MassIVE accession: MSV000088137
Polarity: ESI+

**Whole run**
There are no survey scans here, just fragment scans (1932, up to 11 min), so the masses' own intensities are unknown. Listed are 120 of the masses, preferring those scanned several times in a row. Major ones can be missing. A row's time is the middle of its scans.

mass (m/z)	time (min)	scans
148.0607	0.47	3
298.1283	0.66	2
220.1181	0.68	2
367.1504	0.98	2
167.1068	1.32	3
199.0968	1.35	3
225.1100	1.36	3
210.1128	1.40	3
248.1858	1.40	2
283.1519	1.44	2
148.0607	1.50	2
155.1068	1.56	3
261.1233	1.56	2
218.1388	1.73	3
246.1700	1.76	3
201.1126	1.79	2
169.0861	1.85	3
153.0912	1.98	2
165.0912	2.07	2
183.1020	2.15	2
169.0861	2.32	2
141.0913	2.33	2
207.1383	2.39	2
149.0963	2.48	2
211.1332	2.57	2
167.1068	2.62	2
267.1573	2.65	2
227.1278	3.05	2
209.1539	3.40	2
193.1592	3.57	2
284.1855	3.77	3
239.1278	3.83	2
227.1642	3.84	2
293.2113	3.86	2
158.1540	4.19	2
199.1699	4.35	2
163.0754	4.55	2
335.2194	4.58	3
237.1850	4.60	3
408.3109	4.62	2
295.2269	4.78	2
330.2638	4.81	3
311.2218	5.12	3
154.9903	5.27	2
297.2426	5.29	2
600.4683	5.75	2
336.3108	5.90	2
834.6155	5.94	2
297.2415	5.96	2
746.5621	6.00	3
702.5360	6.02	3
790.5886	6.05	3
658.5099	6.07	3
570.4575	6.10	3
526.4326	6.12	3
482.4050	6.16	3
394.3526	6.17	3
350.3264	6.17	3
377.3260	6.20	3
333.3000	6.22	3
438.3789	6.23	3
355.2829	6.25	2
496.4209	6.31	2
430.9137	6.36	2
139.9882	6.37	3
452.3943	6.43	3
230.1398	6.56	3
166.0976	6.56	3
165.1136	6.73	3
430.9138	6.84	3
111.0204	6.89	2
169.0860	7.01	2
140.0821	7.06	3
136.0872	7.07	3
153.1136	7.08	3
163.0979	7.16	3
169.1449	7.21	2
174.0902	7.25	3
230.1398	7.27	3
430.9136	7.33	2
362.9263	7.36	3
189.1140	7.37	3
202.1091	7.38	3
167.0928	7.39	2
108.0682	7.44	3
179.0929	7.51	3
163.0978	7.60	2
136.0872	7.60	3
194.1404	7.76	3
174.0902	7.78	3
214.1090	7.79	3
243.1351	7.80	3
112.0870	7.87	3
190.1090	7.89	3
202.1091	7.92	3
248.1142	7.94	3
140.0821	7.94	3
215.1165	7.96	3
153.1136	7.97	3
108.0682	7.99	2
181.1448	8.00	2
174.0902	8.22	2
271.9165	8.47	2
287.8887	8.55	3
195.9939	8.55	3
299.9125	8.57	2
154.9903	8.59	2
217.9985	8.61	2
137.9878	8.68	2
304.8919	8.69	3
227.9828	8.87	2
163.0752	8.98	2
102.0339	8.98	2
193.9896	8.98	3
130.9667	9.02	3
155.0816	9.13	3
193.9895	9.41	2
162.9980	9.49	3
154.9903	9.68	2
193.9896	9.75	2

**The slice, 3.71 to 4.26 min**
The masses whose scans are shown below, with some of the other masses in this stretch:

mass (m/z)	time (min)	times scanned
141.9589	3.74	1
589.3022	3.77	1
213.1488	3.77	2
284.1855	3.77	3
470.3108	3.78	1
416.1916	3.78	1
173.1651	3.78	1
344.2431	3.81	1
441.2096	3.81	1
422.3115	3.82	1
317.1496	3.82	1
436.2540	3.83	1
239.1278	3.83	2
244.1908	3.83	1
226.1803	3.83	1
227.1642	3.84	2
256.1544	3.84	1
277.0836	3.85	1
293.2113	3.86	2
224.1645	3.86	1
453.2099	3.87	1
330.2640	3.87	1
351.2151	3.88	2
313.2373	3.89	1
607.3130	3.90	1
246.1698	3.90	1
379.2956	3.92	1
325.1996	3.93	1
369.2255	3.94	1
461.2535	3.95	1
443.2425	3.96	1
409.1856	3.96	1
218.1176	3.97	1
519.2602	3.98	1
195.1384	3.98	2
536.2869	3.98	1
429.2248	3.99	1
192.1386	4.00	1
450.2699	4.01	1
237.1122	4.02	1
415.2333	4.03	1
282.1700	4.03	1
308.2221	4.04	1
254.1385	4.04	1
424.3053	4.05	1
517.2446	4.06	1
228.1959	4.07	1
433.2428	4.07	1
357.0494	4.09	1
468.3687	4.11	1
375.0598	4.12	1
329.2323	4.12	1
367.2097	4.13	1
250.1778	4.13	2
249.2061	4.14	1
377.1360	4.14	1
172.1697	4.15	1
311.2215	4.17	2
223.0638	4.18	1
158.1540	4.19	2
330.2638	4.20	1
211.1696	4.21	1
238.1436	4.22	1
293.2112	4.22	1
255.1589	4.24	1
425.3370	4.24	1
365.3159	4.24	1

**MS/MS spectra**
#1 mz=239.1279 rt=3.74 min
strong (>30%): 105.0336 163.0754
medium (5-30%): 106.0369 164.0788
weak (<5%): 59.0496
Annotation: Ion C13H19O4+, likely [M+H]+ of C13H18O4; structure open. Class: Benzene and substituted derivatives.
Peaks:
  163.0754: C10H11O2+ loss of C3H8O2
  105.0336: C7H5O+

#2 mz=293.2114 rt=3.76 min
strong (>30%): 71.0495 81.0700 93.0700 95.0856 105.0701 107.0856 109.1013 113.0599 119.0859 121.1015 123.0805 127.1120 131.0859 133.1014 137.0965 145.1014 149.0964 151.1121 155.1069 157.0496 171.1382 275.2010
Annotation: The ion is C18H29O3+.
Peaks:
  275.2010: C18H27O2+ loss of H2O
  171.1382: C10H19O2+
  155.1069: C9H15O2+
  151.1121: C10H15O+
  149.0964: C10H13O+
  145.1014: C11H13+
  137.0965: C9H13O+
  133.1014: C10H13+
  131.0859: C10H11+
  127.1120: C8H15O+
  123.0805: C8H11O+
  121.1015: C9H13+
  119.0859: C9H11+
  113.0599: C6H9O2+
  109.1013: C8H13+
  107.0856: C8H11+
  105.0701: C8H9+
  95.0856: C7H11+
  93.0700: C7H9+
  81.0700: C6H9+
  71.0495: C4H7O+

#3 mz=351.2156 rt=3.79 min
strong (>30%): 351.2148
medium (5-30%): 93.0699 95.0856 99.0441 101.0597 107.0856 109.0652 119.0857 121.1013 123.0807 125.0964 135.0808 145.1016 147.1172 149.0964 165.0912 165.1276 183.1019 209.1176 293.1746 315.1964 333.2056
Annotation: Neutral losses: H2O to 333.2056. Low-mass fragments fit 165.1276 C11H17O+, 165.0912 C10H13O2+, 149.0964 C10H13O+, 147.1172 C11H15+, 145.1016 C11H13+, 135.0808 C9H11O+, 125.0964 C8H13O+, 123.0807 C8H11O+, 121.1013 C9H13+, 119.0857 C9H11+, 109.0652 C7H9O+, 107.0856 C8H11+, 101.0597 C5H9O2+, 99.0441 C5H7O2+, 95.0856 C7H11+, 93.0699 C7H9+. Formula: undetermined. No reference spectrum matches. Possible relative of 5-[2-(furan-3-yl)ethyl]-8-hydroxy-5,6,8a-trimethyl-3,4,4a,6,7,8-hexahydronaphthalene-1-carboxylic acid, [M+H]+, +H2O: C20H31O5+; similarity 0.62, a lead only.

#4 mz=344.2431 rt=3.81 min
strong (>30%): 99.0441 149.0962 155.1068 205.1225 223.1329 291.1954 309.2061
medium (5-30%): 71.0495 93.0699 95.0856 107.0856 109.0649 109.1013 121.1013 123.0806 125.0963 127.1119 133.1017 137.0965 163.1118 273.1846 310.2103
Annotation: Ion C18H34NO5+, likely [M+NH4]+ of C18H30O5; structure open.
Peaks:
  309.2061: C18H29O4+ loss of H2O + NH3
  291.1954: C18H27O3+ loss of 2 H2O + NH3
  273.1846: C18H25O2+
  163.1118: C11H15O+
  155.1068: C9H15O2+
  149.0962: C10H13O+
  137.0965: C9H13O+
  133.1017: C10H13+
  127.1119: C8H15O+
  125.0963: C8H13O+
  123.0806: C8H11O+
  121.1013: C9H13+
  109.1013: C8H13+
  109.0649: C7H9O+
  107.0856: C8H11+
  99.0441: C5H7O2+
  95.0856: C7H11+
  93.0699: C7H9+
  71.0495: C4H7O+

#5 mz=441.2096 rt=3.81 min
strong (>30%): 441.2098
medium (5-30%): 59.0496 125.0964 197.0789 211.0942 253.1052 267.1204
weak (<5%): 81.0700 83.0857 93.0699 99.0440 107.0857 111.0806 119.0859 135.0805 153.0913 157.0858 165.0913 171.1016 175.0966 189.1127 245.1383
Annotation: Tentative composition C20H34NaO9+.
Peaks:
  441.2098: C20H34NaO9+ (precursor)
  267.1204: C12H20NaO5+
  253.1052: C11H18NaO5+
  245.1383: C12H21O5+
  211.0942: C9H16NaO4+
  197.0789: C8H14NaO4+
  189.1127: C9H17O4+
  175.0966: C8H15O4+
  171.1016: C9H15O3+
  165.0913: C10H13O2+
  157.0858: C8H13O3+
  153.0913: C9H13O2+
  135.0805: C9H11O+
  125.0964: C8H13O+
  119.0859: C9H11+
  111.0806: C7H11O+
  107.0857: C8H11+
  99.0440: C5H7O2+
  93.0699: C7H9+
  83.0857: C6H11+
  81.0700: C6H9+
  59.0496: C3H7O+

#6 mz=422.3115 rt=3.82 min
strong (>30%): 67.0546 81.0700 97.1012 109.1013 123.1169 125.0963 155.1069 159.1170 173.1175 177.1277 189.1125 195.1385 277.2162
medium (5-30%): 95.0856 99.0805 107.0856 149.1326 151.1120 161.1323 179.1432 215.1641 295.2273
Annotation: Likely the lipid MG 18:1;O3 (C21H40O7, [M+NH4]+).
Peaks:
  295.2273: C18H31O3+
  277.2162: C18H29O2+
  215.1641: C12H23O3+
  195.1385: C12H19O2+
  189.1125: C9H17O4+
  179.1432: C12H19O+
  177.1277: C12H17O+
  173.1175: C9H17O3+
  161.1323: C12H17+
  159.1170: C12H15+
  155.1069: C9H15O2+
  151.1120: C10H15O+
  149.1326: C11H17+
  125.0963: C8H13O+
  123.1169: C9H15+
  109.1013: C8H13+
  107.0856: C8H11+
  99.0805: C6H11O+
  97.1012: C7H13+
  95.0856: C7H11+
  81.0700: C6H9+
  67.0546: C5H7+

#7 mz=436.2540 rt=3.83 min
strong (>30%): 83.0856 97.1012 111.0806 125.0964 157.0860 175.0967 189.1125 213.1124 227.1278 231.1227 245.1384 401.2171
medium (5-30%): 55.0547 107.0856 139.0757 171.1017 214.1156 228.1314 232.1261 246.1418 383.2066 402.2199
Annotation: Tentative composition C20H38NO9+.
Peaks:
  401.2171: C20H33O8+ loss of H2O + NH3
  383.2066: C20H31O7+ loss of 2 H2O + NH3
  245.1384: C12H21O5+
  231.1227: C11H19O5+
  227.1278: C12H19O4+
  213.1124: C11H17O4+
  189.1125: C9H17O4+
  175.0967: C8H15O4+
  171.1017: C9H15O3+
  157.0860: C8H13O3+
  139.0757: C8H11O2+
  125.0964: C8H13O+
  111.0806: C7H11O+
  107.0856: C8H11+
  97.1012: C7H13+
  83.0856: C6H11+
  55.0547: C4H7+

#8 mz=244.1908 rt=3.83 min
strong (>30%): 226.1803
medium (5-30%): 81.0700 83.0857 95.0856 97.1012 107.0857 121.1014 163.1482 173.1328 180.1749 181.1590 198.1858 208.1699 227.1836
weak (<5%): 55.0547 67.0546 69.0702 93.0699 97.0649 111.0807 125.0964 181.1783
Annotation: Ion C13H26NO3+, likely [M+H]+ of C13H25NO3; structure open. Class: Fatty Acyls.
Peaks:
  226.1803: C13H24NO2+ loss of H2O
  208.1699: C13H22NO+ loss of 2 H2O
  198.1858: C12H24NO+ loss of CH2O2
  181.1590: C12H21O+ loss of CH5NO2
  180.1749: C12H22N+ loss of CH2O2 + H2O
  173.1328: C13H17+
  163.1482: C12H19+
  125.0964: C8H13O+
  121.1014: C9H13+
  107.0857: C8H11+
  97.1012: C7H13+
  95.0856: C7H11+
  83.0857: C6H11+
  81.0700: C6H9+
Candidates for C13H25NO3 [M+H]+, with the chance of each:
  13-amino-13-oxotridecanoic acid, NC(=O)CCCCCCCCCCCC(=O)O (in silico): 0.21
  something else: 0.79

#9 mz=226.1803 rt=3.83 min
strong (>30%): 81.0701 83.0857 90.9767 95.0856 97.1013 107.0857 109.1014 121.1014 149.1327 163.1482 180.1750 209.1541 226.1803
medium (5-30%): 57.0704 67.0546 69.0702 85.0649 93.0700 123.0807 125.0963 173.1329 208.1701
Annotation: Elutes with scan 8, and the two masses fit one molecule, C13H25NO3, as [M+H]+ there and [M+H-H2O]+ here. So this ion is probably C13H24NO2+.
Peaks:
  226.1803: C13H24NO2+ (precursor)
  209.1541: C13H21O2+ loss of NH3
  208.1701: C13H22NO+ loss of H2O
  180.1750: C12H22N+ loss of CH2O2
  173.1329: C13H17+ loss of 2 H2O + NH3
  163.1482: C12H19+ loss of CH5NO2
  149.1327: C11H17+ loss of C2H7NO2
  125.0963: C8H13O+
  123.0807: C8H11O+
  121.1014: C9H13+
  109.1014: C8H13+
  107.0857: C8H11+
  97.1013: C7H13+
  95.0856: C7H11+
  93.0700: C7H9+
  85.0649: C5H9O+
  83.0857: C6H11+
  81.0701: C6H9+
  69.0702: C5H9+
  67.0546: C5H7+
  57.0704: C4H9+

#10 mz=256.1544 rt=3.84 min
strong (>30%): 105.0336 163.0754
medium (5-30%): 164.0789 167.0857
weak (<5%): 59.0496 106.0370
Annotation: Elutes with scan 1, and together they fit one molecule, C13H18O4, as [M+H]+ there and [M+NH4]+ here. So this ion is probably C13H22NO4+.
Peaks:
  167.0857: C13H11+
  163.0754: C10H11O2+
  105.0336: C7H5O+
  59.0496: C3H7O+

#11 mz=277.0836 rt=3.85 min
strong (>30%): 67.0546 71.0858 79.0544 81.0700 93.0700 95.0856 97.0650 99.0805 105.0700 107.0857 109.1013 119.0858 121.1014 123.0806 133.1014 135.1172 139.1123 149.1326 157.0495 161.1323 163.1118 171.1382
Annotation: Appears at about the same time as scan 1, and together they fit one molecule, C13H18O4, as [M+H]+ there and [M+K]+ here. Going by this scan only: Candidate ion formulas, none certain: C11H18O6P+ 0.64. If right, neutral C11H17O6P, [M+H]+. Under C11H18O6P+: assigned product ions: 139.1123 C9H15O+, 135.1172 C10H15+, 133.1014 C10H13+, 123.0806 C8H11O+, 121.1014 C9H13+, 119.0858 C9H11+, 109.1013 C8H13+, 107.0857 C8H11+, 105.0700 C8H9+, 99.0805 C6H11O+, 97.0650 C6H9O+, 95.0856 C7H11+, 93.0700 C7H9+, 81.0700 C6H9+, 79.0544 C6H7+, 71.0858 C5H11+, 67.0546 C5H7+. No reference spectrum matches.

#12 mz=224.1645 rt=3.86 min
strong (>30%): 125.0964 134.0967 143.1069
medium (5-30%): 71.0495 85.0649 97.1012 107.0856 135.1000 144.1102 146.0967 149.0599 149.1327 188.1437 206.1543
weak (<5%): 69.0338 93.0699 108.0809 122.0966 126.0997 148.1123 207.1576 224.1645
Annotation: The ion is C13H22NO2+.
Peaks:
  224.1645: C13H22NO2+ (precursor)
  206.1543: C13H20NO+ loss of H2O
  188.1437: C13H18N+ loss of 2 H2O
  149.1327: C11H17+ loss of C2H5NO2
  148.1123: C10H14N+ loss of C3H8O2
  146.0967: C10H12N+
  143.1069: C8H15O2+ loss of C5H7N
  134.0967: C9H12N+ loss of C4H10O2
  125.0964: C8H13O+ loss of C5H9NO
  108.0809: C7H10N+
  107.0856: C8H11+
  97.1012: C7H13+
  85.0649: C5H9O+
  71.0495: C4H7O+

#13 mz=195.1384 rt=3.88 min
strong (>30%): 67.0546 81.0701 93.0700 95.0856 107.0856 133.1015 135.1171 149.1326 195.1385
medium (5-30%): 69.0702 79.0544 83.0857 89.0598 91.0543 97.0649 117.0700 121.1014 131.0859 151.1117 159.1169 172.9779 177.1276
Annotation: The ion is C12H19O2+.
Peaks:
  195.1385: C12H19O2+ (precursor)
  177.1276: C12H17O+ loss of H2O
  159.1169: C12H15+ loss of 2 H2O
  151.1117: C10H15O+ loss of C2H4O
  149.1326: C11H17+ loss of CH2O2
  135.1171: C10H15+ loss of C2H4O2
  133.1015: C10H13+ loss of C2H6O2
  131.0859: C10H11+
  121.1014: C9H13+ loss of C3H6O2
  117.0700: C9H9+
  107.0856: C8H11+ loss of C4H8O2
  97.0649: C6H9O+ loss of C6H10O
  95.0856: C7H11+
  93.0700: C7H9+
  91.0543: C7H7+
  83.0857: C6H11+
  81.0701: C6H9+
  79.0544: C6H7+
  69.0702: C5H9+
  67.0546: C5H7+

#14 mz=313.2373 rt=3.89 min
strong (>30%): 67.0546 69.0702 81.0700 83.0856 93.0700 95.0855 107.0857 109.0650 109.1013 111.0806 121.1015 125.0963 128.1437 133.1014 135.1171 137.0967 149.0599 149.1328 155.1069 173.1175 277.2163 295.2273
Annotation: The ion is C18H33O4+.
Peaks:
  295.2273: C18H31O3+ loss of H2O
  277.2163: C18H29O2+ loss of 2 H2O
  173.1175: C9H17O3+
  155.1069: C9H15O2+
  149.1328: C11H17+
  149.0599: C9H9O2+
  137.0967: C9H13O+
  135.1171: C10H15+
  133.1014: C10H13+
  125.0963: C8H13O+
  121.1015: C9H13+
  111.0806: C7H11O+
  109.1013: C8H13+
  109.0650: C7H9O+
  107.0857: C8H11+
  95.0855: C7H11+
  93.0700: C7H9+
  83.0856: C6H11+
  81.0700: C6H9+
  69.0702: C5H9+
  67.0546: C5H7+

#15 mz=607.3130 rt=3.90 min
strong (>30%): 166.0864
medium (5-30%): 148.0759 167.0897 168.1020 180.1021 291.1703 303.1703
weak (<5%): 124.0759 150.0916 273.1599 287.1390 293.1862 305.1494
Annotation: The ion is C33H43N4O7+. Class: Tetrapyrroles and derivatives.
Peaks:
  303.1703: C17H23N2O3+
  291.1703: C16H23N2O3+
  180.1021: C10H14NO2+
  168.1020: C9H14NO2+
  166.0864: C9H12NO2+
  148.0759: C9H10NO+

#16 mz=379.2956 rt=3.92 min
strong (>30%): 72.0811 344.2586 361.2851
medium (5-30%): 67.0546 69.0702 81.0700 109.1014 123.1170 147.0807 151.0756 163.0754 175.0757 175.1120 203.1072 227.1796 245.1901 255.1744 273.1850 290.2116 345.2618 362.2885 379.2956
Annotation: Ion C22H39N2O3+, likely [M+H]+ of C22H38N2O3; structure open.
Peaks:
  379.2956: C22H39N2O3+ (precursor)
  361.2851: C22H37N2O2+ loss of H2O
  344.2586: C22H34NO2+ loss of H2O + NH3
  290.2116: C18H28NO2+ loss of C4H11NO
  245.1901: C17H25O+
  203.1072: C13H15O2+
  175.1120: C12H15O+
  175.0757: C11H11O2+
  163.0754: C10H11O2+
  151.0756: C9H11O2+
  147.0807: C10H11O+
  123.1170: C9H15+
  109.1014: C8H13+
  81.0700: C6H9+
  72.0811: C4H10N+
  69.0702: C5H9+
  67.0546: C5H7+

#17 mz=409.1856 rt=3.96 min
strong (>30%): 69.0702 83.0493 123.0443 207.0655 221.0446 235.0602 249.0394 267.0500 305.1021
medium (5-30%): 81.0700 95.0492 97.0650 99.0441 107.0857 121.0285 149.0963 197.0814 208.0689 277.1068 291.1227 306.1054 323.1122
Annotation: Ion C21H29O8+, likely [M+H]+ of C21H28O8; structure open.
Peaks:
  323.1122: C16H19O7+ loss of C5H10O
  305.1021: C16H17O6+
  291.1227: C16H19O5+
  277.1068: C15H17O5+
  267.0500: C12H11O7+
  249.0394: C12H9O6+
  235.0602: C12H11O5+
  221.0446: C11H9O5+
  207.0655: C11H11O4+
  197.0814: C10H13O4+
  149.0963: C10H13O+
  123.0443: C7H7O2+
  121.0285: C7H5O2+
  107.0857: C8H11+
  99.0441: C5H7O2+
  97.0650: C6H9O+
  95.0492: C6H7O+
  83.0493: C5H7O+
  81.0700: C6H9+
  69.0702: C5H9+

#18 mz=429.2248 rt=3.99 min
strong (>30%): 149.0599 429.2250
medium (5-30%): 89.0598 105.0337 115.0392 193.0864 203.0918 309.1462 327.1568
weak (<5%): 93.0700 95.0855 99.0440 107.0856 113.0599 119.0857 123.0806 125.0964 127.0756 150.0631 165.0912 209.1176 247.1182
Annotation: Ion C23H34NaO6+, likely [M+Na]+ of C23H34O6; structure open. This ion alone may not settle the call.
Peaks:
  429.2250: C23H34NaO6+ (precursor)
  327.1568: C18H24NaO4+
  309.1462: C18H22NaO3+
  247.1182: C11H19O6+
  203.0918: C9H15O5+
  193.0864: C11H13O3+
  149.0599: C9H9O2+
  115.0392: C5H7O3+
  105.0337: C7H5O+
  99.0440: C5H7O2+

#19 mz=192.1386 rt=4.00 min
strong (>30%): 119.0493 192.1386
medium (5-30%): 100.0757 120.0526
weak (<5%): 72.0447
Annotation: Putatively DEET (C12H17NO, [M+H]+): CCN(CC)C(=O)c1cccc(C)c1. (Benzene and substituted derivatives).
Peaks:
  192.1386: C12H18NO+ (precursor)
  119.0493: C8H7O+ loss of C4H11N
  100.0757: C5H10NO+ loss of C7H8
  72.0447: C3H6NO+

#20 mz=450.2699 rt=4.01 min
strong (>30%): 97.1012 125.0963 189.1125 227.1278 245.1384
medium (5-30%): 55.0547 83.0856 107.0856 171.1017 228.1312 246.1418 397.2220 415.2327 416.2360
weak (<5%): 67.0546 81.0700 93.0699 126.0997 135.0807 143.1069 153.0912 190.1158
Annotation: Tentative composition C21H40NO9+.
Peaks:
  415.2327: C21H35O8+ loss of H2O + NH3
  397.2220: C21H33O7+ loss of 2 H2O + NH3
  245.1384: C12H21O5+
  227.1278: C12H19O4+
  189.1125: C9H17O4+
  171.1017: C9H15O3+
  153.0912: C9H13O2+
  135.0807: C9H11O+
  125.0963: C8H13O+
  107.0856: C8H11+
  97.1012: C7H13+
  83.0856: C6H11+
  67.0546: C5H7+
  55.0547: C4H7+

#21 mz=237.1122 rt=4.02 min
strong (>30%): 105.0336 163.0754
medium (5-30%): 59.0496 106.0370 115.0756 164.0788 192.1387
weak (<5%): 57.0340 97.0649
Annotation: Ion C13H17O4+, likely [M+H]+ of C13H16O4; structure open. Class: Benzene and substituted derivatives.
Peaks:
  163.0754: C10H11O2+ loss of C3H6O2
  115.0756: C6H11O2+
  105.0336: C7H5O+
  97.0649: C6H9O+
  59.0496: C3H7O+

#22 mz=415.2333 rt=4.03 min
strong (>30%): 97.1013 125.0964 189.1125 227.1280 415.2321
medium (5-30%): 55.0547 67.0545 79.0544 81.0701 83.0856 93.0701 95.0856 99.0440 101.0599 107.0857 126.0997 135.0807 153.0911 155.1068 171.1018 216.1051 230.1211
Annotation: The ion is C21H35O8+.
Peaks:
  415.2321: C21H35O8+ (precursor)
  227.1280: C12H19O4+
  189.1125: C9H17O4+
  171.1018: C9H15O3+
  155.1068: C9H15O2+
  153.0911: C9H13O2+
  135.0807: C9H11O+
  125.0964: C8H13O+
  107.0857: C8H11+
  101.0599: C5H9O2+
  99.0440: C5H7O2+
  97.1013: C7H13+
  95.0856: C7H11+
  93.0701: C7H9+
  83.0856: C6H11+
  81.0701: C6H9+
  79.0544: C6H7+
  67.0545: C5H7+
  55.0547: C4H7+

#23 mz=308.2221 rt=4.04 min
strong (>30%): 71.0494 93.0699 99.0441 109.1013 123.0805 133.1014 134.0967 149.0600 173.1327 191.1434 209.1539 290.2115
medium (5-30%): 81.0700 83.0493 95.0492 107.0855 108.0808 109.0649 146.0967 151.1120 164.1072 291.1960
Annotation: The ion is C18H30NO3+.
Peaks:
  291.1960: C18H27O3+ loss of NH3
  290.2115: C18H28NO2+ loss of H2O
  209.1539: C13H21O2+ loss of C5H9NO
  191.1434: C13H19O+
  173.1327: C13H17+
  164.1072: C10H14NO+
  151.1120: C10H15O+
  149.0600: C9H9O2+
  146.0967: C10H12N+
  134.0967: C9H12N+
  133.1014: C10H13+
  123.0805: C8H11O+
  109.1013: C8H13+
  109.0649: C7H9O+
  108.0808: C7H10N+
  107.0855: C8H11+
  99.0441: C5H7O2+
  95.0492: C6H7O+
  93.0699: C7H9+
  83.0493: C5H7O+
  81.0700: C6H9+
  71.0494: C4H7O+

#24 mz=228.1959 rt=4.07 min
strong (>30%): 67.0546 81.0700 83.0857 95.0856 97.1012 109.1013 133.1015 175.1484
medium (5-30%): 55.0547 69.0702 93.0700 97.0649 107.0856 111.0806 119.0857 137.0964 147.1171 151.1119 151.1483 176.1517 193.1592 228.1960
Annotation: The ion is C13H26NO2+. Class: Fatty Acyls.
Peaks:
  228.1960: C13H26NO2+ (precursor)
  193.1592: C13H21O+ loss of H2O + NH3
  175.1484: C13H19+ loss of 2 H2O + NH3
  151.1483: C11H19+ loss of C2H7NO2
  151.1119: C10H15O+
  147.1171: C11H15+
  133.1015: C10H13+
  119.0857: C9H11+
  111.0806: C7H11O+
  109.1013: C8H13+
  107.0856: C8H11+
  97.1012: C7H13+
  97.0649: C6H9O+
  95.0856: C7H11+
  93.0700: C7H9+
  83.0857: C6H11+
  81.0700: C6H9+
  69.0702: C5H9+
  67.0546: C5H7+
  55.0547: C4H7+

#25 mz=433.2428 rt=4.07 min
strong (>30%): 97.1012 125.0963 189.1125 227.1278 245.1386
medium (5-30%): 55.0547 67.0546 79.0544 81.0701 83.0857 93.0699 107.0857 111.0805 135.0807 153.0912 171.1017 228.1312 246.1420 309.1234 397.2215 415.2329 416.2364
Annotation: Tentative composition C21H37O9+.
Peaks:
  415.2329: C21H35O8+ loss of H2O
  397.2215: C21H33O7+ loss of 2 H2O
  245.1386: C12H21O5+
  227.1278: C12H19O4+
  189.1125: C9H17O4+
  171.1017: C9H15O3+
  153.0912: C9H13O2+
  135.0807: C9H11O+
  125.0963: C8H13O+
  111.0805: C7H11O+
  107.0857: C8H11+
  97.1012: C7H13+
  93.0699: C7H9+
  83.0857: C6H11+
  81.0701: C6H9+
  79.0544: C6H7+
  67.0546: C5H7+
  55.0547: C4H7+

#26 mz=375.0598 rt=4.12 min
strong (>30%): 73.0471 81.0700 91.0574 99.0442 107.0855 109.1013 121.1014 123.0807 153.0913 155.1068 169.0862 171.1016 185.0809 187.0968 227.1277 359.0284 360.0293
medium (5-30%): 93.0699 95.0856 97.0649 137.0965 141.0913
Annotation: Low-mass fragments fit 171.1016 C9H15O3+, 169.0862 C9H13O3+, 155.1068 C9H15O2+, 153.0913 C9H13O2+, 141.0913 C8H13O2+, 137.0965 C9H13O+, 123.0807 C8H11O+, 121.1014 C9H13+, 109.1013 C8H13+, 107.0855 C8H11+, 99.0442 C5H7O2+, 97.0649 C6H9O+, 95.0856 C7H11+, 93.0699 C7H9+, 81.0700 C6H9+. Candidate ion formulas, none certain: C11H19O12S+ 0.10. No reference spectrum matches.

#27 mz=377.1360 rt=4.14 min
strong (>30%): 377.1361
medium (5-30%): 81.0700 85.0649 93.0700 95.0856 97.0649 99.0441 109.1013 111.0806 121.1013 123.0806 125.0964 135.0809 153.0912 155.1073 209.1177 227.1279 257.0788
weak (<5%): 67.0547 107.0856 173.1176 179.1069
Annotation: Tentative composition C21H22NaO5+. This ion alone may not settle the call.
Peaks:
  377.1361: C21H22NaO5+ (precursor)
  257.0788: C13H14NaO4+
  209.1177: C12H17O3+
  179.1069: C11H15O2+
  173.1176: C9H17O3+
  155.1073: C9H15O2+
  153.0912: C9H13O2+
  135.0809: C9H11O+
  125.0964: C8H13O+
  123.0806: C8H11O+
  121.1013: C9H13+
  111.0806: C7H11O+
  109.1013: C8H13+
  107.0856: C8H11+
  99.0441: C5H7O2+
  97.0649: C6H9O+
  95.0856: C7H11+
  93.0700: C7H9+
  85.0649: C5H9O+
  81.0700: C6H9+
  67.0547: C5H7+

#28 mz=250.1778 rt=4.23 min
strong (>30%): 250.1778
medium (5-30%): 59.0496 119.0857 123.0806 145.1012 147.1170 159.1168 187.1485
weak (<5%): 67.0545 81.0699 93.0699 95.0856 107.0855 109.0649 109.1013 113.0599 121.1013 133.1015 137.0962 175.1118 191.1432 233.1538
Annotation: [M+Na]+ of C13H25NO2; a weak lead is 13-aminotridec-8-enoic acid, NCCCCC=CCCCCCCC(=O)O or something close to it. Class: Fatty Acyls. This ion alone may not settle the call.
Peaks:
  250.1778: C13H25NNaO2+ (precursor)
  191.1432: C13H19O+
  159.1168: C12H15+
  147.1170: C11H15+
  145.1012: C11H13+
  137.0962: C9H13O+
  133.1015: C10H13+
  123.0806: C8H11O+
  121.1013: C9H13+
  119.0857: C9H11+
  113.0599: C6H9O2+
  109.1013: C8H13+
  109.0649: C7H9O+
  107.0855: C8H11+
  95.0856: C7H11+
  93.0699: C7H9+
  81.0699: C6H9+
  67.0545: C5H7+
  59.0496: C3H7O+

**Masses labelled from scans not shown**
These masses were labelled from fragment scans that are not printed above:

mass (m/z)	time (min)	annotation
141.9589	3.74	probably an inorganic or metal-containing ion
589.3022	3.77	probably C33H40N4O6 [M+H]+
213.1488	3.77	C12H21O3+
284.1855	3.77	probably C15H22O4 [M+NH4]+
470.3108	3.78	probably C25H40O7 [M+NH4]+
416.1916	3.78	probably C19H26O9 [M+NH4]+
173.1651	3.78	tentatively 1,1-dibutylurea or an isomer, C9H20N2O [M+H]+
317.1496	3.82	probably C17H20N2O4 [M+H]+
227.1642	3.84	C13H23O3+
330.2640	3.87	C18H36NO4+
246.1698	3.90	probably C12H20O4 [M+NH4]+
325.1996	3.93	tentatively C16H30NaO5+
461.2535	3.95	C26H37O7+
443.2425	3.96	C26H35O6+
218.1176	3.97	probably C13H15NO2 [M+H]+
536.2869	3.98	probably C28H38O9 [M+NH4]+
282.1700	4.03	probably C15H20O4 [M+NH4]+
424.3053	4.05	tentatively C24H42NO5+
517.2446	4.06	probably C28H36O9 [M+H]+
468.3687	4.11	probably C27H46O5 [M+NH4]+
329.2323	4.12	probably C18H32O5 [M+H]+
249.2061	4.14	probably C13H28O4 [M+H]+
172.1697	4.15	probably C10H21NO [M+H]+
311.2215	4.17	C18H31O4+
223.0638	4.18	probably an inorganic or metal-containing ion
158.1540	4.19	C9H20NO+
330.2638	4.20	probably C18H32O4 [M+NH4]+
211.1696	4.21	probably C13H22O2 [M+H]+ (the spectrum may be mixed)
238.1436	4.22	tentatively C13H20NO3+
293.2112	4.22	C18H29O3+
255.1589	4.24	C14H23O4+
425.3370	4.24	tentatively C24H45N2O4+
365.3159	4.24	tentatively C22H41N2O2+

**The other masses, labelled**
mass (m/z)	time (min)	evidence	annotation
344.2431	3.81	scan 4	probably C18H30O5 [M+NH4]+
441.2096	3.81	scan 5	tentatively C20H34NaO9+
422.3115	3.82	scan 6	likely MG 18:1;O3, C21H40O7 [M+NH4]+
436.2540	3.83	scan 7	tentatively C20H38NO9+
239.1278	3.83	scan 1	probably C13H18O4 [M+H]+
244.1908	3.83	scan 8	probably C13H25NO3 [M+H]+
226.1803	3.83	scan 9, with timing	probably [M+H-H2O]+ of the molecule that gives 244.1908 (C13H25NO3)
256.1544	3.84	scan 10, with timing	probably [M+NH4]+ of the molecule that gives 239.1278 (C13H18O4)
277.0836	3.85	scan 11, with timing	probably [M+K]+ of the molecule that gives 239.1278 (C13H18O4)
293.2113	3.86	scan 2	C18H29O3+
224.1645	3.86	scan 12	C13H22NO2+
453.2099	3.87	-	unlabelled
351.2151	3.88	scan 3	unlabelled
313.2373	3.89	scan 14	C18H33O4+
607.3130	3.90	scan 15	C33H43N4O7+
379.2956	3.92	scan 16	probably C22H38N2O3 [M+H]+
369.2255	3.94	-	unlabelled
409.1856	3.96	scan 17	probably C21H28O8 [M+H]+
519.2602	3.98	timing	probably [M+H]+ of the molecule that gives 536.2869 (C28H38O9)
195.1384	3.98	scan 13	C12H19O2+
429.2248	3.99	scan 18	probably C23H34O6 [M+Na]+
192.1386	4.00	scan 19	putatively DEET, C12H17NO [M+H]+
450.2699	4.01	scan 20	tentatively C21H40NO9+
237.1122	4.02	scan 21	probably C13H16O4 [M+H]+
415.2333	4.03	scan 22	C21H35O8+
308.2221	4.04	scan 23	C18H30NO3+
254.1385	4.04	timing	probably [M+NH4]+ of the molecule that gives 237.1122 (C13H16O4)
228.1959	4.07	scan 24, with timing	probably [M+H]+ of the molecule that gives 250.1778 (tentatively 13-aminotridec-8-enoic acid or an isomer)
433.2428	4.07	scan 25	tentatively C21H37O9+
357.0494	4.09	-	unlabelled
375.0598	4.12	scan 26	unlabelled
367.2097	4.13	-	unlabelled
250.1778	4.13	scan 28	tentatively 13-aminotridec-8-enoic acid or an isomer, C13H25NO2 [M+Na]+
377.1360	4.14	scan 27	tentatively C21H22NaO5+

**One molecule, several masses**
- At 3.83 min, 3 masses probably come from one molecule, C13H18O4: 239.1278 [M+H]+, 256.1544 [M+NH4]+ and 277.0836 [M+K]+.
- At 3.83 min, 2 masses probably come from one molecule, C13H25NO3: 244.1908 [M+H]+ and 226.1803 [M+H-H2O]+.
- At 3.98 min, 2 masses probably come from one molecule, C28H38O9: 536.2869 [M+NH4]+ and 519.2602 [M+H]+.
- At 4.02 min, 2 masses probably come from one molecule, C13H16O4: 237.1122 [M+H]+ and 254.1385 [M+NH4]+.
- At 4.13 min, 2 masses probably come from one molecule, tentatively 13-aminotridec-8-enoic acid or an isomer (C13H25NO2): 250.1778 [M+Na]+ and 228.1959 [M+H]+.